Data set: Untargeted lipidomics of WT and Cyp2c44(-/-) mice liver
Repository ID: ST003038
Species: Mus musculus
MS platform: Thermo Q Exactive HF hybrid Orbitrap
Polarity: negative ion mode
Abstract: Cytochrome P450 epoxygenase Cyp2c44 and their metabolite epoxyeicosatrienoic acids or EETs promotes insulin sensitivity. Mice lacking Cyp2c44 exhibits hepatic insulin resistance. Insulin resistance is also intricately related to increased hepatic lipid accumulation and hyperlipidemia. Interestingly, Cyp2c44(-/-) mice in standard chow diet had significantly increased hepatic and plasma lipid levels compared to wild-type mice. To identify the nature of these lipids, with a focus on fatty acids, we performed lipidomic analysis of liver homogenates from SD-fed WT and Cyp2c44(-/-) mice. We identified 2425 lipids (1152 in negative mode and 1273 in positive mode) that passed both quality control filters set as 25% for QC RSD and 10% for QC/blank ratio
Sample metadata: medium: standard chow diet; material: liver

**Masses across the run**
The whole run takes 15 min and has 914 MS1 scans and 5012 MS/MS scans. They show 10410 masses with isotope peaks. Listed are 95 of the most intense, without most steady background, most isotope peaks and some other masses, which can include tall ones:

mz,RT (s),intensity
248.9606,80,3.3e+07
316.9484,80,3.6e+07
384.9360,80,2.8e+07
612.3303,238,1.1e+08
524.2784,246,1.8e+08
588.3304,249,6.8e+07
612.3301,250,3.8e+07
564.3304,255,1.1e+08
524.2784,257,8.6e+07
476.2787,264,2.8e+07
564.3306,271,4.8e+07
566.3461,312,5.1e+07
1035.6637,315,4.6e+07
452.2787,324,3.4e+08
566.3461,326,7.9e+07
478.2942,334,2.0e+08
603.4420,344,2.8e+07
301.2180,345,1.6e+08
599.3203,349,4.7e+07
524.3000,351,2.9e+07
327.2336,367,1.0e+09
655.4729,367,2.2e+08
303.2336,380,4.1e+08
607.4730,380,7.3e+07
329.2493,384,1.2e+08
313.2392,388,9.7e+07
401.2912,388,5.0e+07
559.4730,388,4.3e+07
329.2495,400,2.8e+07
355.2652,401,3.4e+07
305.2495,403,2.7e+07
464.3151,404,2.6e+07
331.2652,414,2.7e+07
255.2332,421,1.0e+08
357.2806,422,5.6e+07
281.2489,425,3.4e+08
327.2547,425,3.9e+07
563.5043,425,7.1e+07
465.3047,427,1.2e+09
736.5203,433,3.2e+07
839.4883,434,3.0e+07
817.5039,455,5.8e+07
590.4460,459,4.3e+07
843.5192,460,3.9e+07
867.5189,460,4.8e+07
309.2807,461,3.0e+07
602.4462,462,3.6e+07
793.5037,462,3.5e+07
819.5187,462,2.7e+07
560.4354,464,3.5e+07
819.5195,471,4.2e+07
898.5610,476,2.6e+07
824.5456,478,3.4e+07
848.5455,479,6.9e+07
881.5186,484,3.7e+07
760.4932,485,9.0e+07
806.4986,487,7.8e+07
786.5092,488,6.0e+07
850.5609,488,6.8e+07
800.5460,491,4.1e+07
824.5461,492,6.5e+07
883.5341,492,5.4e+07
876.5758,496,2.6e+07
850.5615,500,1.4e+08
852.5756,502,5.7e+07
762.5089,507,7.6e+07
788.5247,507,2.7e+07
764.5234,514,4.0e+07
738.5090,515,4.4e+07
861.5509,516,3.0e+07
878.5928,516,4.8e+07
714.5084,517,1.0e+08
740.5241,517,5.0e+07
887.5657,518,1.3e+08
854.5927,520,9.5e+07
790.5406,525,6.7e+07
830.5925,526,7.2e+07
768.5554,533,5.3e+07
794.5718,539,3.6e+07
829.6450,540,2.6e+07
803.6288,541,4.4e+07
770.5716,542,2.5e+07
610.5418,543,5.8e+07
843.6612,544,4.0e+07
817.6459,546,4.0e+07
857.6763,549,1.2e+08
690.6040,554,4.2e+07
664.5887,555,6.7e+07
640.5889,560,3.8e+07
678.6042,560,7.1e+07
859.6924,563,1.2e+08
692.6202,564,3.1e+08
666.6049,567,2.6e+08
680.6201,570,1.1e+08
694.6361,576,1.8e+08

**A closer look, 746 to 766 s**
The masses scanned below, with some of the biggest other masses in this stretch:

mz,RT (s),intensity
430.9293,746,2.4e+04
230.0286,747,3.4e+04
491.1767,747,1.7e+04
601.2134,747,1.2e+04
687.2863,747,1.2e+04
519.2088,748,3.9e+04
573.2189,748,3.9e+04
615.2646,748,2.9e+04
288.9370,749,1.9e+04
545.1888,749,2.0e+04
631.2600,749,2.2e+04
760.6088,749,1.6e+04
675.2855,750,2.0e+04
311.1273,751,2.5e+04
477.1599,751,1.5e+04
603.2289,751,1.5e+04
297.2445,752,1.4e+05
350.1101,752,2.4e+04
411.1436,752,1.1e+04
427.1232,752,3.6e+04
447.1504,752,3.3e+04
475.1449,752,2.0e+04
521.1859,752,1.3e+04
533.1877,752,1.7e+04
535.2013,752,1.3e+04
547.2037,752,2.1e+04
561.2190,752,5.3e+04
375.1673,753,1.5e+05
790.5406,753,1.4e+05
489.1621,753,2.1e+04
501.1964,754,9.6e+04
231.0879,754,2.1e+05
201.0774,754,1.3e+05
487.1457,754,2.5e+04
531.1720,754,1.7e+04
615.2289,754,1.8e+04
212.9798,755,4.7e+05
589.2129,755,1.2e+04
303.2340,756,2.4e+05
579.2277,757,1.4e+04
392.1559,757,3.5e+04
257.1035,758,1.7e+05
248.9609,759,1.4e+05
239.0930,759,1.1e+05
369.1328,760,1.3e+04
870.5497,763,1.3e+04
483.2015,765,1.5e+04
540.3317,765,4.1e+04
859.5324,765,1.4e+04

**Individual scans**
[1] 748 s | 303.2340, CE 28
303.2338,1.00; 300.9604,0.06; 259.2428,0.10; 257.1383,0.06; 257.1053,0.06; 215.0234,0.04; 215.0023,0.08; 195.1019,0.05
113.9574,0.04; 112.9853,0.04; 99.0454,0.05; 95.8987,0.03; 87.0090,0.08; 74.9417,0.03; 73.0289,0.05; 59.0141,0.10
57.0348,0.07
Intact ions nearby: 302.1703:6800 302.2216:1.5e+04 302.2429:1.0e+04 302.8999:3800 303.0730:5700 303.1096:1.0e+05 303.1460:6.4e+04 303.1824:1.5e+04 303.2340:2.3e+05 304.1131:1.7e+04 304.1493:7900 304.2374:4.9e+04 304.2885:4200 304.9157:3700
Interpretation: Ion formula C20H31O2-; adduct and structure open. This scan alone may not settle the call.

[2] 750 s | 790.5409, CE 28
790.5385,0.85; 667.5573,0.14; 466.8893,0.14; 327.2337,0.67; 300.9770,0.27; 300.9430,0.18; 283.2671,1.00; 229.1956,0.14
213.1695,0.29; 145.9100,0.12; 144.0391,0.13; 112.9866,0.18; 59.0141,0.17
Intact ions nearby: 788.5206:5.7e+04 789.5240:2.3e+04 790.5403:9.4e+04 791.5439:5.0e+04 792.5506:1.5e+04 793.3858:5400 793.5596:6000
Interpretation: Ion formula C45H77NO8P-; adduct and structure open.

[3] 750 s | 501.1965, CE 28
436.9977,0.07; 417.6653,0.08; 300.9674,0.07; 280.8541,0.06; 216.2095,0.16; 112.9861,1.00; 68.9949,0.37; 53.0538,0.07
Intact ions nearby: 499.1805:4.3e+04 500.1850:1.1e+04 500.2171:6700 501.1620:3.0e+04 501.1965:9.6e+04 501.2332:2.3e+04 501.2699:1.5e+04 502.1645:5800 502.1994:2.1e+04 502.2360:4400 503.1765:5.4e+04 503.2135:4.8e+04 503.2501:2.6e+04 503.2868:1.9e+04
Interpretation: Ion formula probably C21H32F3O10-. Another ion of the same compound would help confirm this. Estimated probability 0.72.
Fragment ions:
  68.9949 = CF3-
  112.9861 = C2F3O2-

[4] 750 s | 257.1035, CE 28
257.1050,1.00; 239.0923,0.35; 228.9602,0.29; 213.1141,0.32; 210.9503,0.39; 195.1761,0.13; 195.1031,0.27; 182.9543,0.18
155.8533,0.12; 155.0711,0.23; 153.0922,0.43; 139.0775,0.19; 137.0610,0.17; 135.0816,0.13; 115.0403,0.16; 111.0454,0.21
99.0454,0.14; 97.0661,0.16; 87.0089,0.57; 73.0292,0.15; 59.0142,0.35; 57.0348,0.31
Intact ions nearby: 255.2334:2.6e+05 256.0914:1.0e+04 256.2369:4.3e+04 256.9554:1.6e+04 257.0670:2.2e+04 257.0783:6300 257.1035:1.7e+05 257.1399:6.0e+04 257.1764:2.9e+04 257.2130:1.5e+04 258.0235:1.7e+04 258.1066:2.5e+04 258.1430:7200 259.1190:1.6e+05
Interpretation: Losses from the precursor: H2O to 239.0923, CO2 to 213.1141, C6H10O4 to 111.0454. Fragments with one fitting formula: 135.0816 C9H11O-, 115.0403 C5H7O3-, 111.0454 C6H7O2-, 99.0454 C5H7O2-, 97.0661 C6H9O-, 87.0089 C3H3O3-, 73.0292 C3H5O2-, 59.0142 C2H3O2-, 57.0348 C3H5O-.

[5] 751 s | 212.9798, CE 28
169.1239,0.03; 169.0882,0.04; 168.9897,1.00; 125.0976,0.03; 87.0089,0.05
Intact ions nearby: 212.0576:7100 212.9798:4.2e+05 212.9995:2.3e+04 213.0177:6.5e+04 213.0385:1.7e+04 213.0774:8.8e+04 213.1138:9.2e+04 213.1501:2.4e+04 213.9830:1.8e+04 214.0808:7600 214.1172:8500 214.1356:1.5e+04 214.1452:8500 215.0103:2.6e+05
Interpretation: [M-H]- of C4HF7O2; best candidate, uncertain: PFBA, O=C(O)C(F)(F)C(F)(F)C(F)(F)F. Estimated probability 0.57. Likely class: Alkyl halides.
Fragment ions:
  168.9897 = C3F7-
Ranked candidates for C4HF7O2 [M-H]-:
  PFBA, O=C(O)C(F)(F)C(F)(F)C(F)(F)F: 0.57
  something else: 0.43

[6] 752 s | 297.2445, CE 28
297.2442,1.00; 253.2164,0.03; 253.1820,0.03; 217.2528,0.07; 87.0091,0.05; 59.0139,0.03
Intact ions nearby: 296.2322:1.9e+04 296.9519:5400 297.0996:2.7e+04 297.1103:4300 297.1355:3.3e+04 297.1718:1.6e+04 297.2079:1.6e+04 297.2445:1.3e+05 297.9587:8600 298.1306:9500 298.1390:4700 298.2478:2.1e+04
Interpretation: Ion formula probably C18H33O3-. Estimated probability 0.64.
Fragment ions:
  59.0139 = C2H3O2-
  87.0091 = C3H3O3-
  253.1820 = C15H25O3-
  297.2442 = C18H33O3- (precursor)

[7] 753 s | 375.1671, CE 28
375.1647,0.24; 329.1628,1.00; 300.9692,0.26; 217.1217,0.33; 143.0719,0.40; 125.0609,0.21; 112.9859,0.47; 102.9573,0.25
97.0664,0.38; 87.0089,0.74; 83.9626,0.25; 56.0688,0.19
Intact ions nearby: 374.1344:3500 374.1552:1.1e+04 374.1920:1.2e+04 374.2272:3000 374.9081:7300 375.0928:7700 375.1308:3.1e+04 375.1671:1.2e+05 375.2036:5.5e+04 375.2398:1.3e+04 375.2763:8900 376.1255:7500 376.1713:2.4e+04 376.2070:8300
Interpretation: Ion formula probably C17H27O9-. This scan alone may not settle the call. The spectrum may be mixed.

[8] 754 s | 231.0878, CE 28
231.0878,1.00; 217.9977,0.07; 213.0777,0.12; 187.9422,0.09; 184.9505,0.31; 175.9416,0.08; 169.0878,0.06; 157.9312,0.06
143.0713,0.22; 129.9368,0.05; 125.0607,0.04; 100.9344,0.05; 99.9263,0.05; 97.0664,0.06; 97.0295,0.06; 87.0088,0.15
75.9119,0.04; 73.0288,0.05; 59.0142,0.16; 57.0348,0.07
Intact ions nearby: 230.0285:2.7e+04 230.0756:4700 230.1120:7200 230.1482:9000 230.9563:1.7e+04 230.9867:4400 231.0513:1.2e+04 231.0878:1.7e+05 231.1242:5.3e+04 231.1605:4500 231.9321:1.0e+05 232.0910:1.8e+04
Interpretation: Ion formula C10H15O6-; adduct and structure open. Estimated probability 1.00.
Fragment ions:
  57.0348 = C3H5O-
  59.0142 = C2H3O2-
  73.0288 = C3H5O2-
  87.0088 = C3H3O3-
  97.0295 = C5H5O2-
  97.0664 = C6H9O-
  125.0607 = C7H9O2-
  143.0713 = C7H11O3-
  169.0878 = C9H13O3-
  213.0777 = C10H13O5-
  231.0878 = C10H15O6- (precursor)

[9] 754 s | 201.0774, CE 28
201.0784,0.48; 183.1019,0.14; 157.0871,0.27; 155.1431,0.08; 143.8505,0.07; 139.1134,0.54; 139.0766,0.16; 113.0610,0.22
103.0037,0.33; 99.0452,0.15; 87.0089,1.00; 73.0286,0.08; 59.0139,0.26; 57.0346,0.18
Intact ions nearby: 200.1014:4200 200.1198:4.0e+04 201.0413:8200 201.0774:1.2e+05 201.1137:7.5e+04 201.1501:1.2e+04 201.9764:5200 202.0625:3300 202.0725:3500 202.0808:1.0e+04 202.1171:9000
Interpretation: Likely formula C9H14O5 ([M-H]-, ion C9H13O5-). Estimated probability 0.72.
Fragment ions:
  57.0346 = C3H5O-
  59.0139 = C2H3O2-
  87.0089 = C3H3O3-
  99.0452 = C5H7O2-
  103.0037 = C3H3O4-
  113.0610 = C6H9O2-
  139.0766 = C8H11O2-
  157.0871 = C8H13O3-
  201.0784 = C9H13O5- (precursor)

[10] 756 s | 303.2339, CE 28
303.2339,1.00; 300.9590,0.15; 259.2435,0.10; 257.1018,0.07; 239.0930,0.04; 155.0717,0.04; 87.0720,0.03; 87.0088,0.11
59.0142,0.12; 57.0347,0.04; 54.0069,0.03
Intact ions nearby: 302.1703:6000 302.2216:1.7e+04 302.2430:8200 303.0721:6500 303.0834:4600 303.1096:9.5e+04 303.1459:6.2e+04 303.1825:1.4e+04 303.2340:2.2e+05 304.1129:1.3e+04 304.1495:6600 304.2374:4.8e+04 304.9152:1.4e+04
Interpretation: Ion formula C20H31O2-; adduct and structure open. This scan alone may not settle the call.

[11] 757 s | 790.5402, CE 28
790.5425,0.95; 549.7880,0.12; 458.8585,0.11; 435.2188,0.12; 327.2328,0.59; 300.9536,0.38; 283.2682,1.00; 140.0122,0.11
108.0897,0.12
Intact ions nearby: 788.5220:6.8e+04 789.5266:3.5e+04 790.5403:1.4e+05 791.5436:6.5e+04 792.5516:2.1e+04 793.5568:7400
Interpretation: Ion formula C45H77NO8P-; adduct and structure open.

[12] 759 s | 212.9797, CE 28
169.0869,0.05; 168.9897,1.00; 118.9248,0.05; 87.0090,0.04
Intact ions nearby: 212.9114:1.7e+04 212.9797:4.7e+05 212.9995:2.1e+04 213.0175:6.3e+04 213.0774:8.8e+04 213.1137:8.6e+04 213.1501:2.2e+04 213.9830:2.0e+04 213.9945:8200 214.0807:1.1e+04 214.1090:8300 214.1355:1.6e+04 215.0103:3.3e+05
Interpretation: [M-H]- of C4HF7O2; best candidate, uncertain: PFBA, O=C(O)C(F)(F)C(F)(F)C(F)(F)F. Estimated probability 0.57. Likely class: Alkyl halides.
Fragment ions:
  168.9897 = C3F7-
Ranked candidates for C4HF7O2 [M-H]-:
  PFBA, O=C(O)C(F)(F)C(F)(F)C(F)(F)F: 0.57
  something else: 0.43

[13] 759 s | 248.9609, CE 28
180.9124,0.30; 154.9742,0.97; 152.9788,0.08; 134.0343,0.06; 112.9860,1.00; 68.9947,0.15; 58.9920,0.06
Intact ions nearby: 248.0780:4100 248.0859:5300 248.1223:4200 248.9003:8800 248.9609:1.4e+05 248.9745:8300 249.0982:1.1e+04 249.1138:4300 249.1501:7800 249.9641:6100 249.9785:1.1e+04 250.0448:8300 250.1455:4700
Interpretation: Reads as inorganic or metal-containing ion. Estimated probability 0.80.

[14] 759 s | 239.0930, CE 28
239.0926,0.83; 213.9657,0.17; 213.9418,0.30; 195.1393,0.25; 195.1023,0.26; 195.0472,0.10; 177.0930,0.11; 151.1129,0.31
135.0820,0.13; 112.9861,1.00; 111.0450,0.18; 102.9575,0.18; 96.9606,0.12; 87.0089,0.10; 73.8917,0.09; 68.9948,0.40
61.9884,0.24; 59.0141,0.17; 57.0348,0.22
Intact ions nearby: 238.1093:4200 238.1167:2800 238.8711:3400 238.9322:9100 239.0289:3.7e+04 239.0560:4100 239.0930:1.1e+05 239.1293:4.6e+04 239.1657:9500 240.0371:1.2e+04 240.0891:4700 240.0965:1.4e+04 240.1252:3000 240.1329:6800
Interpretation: Ion formula C12H15O5-; adduct and structure open. Another ion of the same compound would help confirm this. Much of the strong signal is not assigned to this ion.

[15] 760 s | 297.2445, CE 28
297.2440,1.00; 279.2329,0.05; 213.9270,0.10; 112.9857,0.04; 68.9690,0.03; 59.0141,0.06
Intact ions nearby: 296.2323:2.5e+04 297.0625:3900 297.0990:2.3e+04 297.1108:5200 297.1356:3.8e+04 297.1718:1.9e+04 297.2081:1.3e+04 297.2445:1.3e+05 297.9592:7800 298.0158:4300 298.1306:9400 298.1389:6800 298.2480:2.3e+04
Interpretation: Ion formula probably C18H33O3-.

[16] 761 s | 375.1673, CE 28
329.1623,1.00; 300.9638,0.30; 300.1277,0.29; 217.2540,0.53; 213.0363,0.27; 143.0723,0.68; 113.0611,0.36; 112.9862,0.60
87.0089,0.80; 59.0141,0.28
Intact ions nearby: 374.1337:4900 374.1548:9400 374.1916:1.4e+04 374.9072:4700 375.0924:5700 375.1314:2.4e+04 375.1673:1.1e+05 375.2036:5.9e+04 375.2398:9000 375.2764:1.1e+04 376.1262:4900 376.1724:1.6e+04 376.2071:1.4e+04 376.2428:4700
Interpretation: Ion formula probably C17H27O9-. This scan alone may not settle the call. Estimated probability 0.72. The spectrum may be mixed.
Fragment ions:
  59.0141 = C2H3O2-
  87.0089 = C3H3O3-
  113.0611 = C6H9O2-
  143.0723 = C7H11O3-
  329.1623 = C16H25O7-

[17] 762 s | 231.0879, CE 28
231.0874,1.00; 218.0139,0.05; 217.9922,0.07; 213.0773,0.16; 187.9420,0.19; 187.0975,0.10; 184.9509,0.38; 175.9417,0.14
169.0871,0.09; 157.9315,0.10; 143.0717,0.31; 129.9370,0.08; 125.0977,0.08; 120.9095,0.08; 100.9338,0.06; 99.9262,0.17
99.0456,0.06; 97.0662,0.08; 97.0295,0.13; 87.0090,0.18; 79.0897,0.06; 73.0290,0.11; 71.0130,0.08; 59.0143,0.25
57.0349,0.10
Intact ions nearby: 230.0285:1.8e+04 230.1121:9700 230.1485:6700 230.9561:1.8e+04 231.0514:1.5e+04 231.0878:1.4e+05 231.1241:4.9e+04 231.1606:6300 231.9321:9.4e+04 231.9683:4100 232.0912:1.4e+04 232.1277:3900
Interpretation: Ion formula C10H15O6-; adduct and structure open. Estimated probability 1.00.
Fragment ions:
  57.0349 = C3H5O-
  59.0143 = C2H3O2-
  71.0130 = C3H3O2-
  73.0290 = C3H5O2-
  87.0090 = C3H3O3-
  97.0295 = C5H5O2-
  97.0662 = C6H9O-
  99.0456 = C5H7O2-
  125.0977 = C8H13O-
  143.0717 = C7H11O3-
  169.0871 = C9H13O3-
  187.0975 = C9H15O4-
  213.0773 = C10H13O5-
  231.0874 = C10H15O6- (precursor)

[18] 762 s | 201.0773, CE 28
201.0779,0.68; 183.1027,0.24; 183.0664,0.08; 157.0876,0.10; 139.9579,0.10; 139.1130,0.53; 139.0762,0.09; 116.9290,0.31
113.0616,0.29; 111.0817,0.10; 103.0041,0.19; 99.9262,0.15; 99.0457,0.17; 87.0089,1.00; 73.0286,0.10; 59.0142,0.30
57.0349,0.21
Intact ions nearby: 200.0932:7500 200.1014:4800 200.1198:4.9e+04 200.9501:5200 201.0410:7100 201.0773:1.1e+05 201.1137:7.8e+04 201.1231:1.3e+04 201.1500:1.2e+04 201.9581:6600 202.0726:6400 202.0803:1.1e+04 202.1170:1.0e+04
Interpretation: Ion formula probably C9H13O5-. This scan alone may not settle the call. Estimated probability 0.83. The spectrum may be mixed.
Fragment ions:
  57.0349 = C3H5O-
  59.0142 = C2H3O2-
  73.0286 = C3H5O2-
  87.0089 = C3H3O3-
  99.0457 = C5H7O2-
  103.0041 = C3H3O4-
  111.0817 = C7H11O-
  113.0616 = C6H9O2-
  139.0762 = C8H11O2-
  157.0876 = C8H13O3-
  183.0664 = C9H11O4-
  201.0779 = C9H13O5- (precursor)

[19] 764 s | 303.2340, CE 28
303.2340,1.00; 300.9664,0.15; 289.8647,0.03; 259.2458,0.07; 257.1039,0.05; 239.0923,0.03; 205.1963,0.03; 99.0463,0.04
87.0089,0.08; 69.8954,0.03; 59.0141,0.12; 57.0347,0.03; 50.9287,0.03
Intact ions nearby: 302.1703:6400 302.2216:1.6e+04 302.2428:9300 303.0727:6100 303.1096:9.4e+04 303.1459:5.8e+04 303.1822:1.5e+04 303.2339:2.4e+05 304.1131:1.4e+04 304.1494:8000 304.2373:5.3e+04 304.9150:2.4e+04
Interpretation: Ion formula probably C20H31O2-. This scan alone may not settle the call.

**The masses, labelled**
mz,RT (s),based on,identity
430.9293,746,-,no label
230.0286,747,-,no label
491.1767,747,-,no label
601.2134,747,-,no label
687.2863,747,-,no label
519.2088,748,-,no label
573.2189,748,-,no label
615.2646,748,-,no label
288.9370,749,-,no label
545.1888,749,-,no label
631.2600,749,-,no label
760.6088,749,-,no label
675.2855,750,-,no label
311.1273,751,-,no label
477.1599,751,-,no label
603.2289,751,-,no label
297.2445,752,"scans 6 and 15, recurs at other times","tentatively C18H33O3- (perhaps background, or a peak's tail)"
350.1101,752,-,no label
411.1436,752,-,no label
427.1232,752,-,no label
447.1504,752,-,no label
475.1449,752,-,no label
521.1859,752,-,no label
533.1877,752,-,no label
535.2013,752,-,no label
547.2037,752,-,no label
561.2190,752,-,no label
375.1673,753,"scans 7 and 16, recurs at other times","tentatively C17H27O9- (the spectrum may be mixed) (perhaps background, or a peak's tail)"
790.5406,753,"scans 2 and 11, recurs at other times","probably C45H77NO8P- (perhaps background, or a peak's tail)"
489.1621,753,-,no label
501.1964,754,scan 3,tentatively C21H32F3O10-
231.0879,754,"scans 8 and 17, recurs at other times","C10H15O6- (perhaps background, or a peak's tail)"
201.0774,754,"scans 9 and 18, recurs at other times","probably C9H14O5 [M-H]- (perhaps background, or a peak's tail)"
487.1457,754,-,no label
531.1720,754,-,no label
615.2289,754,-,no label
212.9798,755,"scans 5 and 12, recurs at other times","tentatively PFBA, C4HF7O2 [M-H]-, usually a lab contaminant (perhaps background, or a peak's tail)"
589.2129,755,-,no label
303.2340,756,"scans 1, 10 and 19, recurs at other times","probably C20H31O2- (perhaps background, or a peak's tail)"
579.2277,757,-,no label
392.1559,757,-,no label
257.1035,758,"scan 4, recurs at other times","no label (perhaps background, or a peak's tail)"
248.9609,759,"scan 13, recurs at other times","probably an inorganic or metal-containing ion (perhaps background, or a peak's tail)"
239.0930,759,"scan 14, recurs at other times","probably C12H15O5- (the spectrum may be mixed) (perhaps background, or a peak's tail)"
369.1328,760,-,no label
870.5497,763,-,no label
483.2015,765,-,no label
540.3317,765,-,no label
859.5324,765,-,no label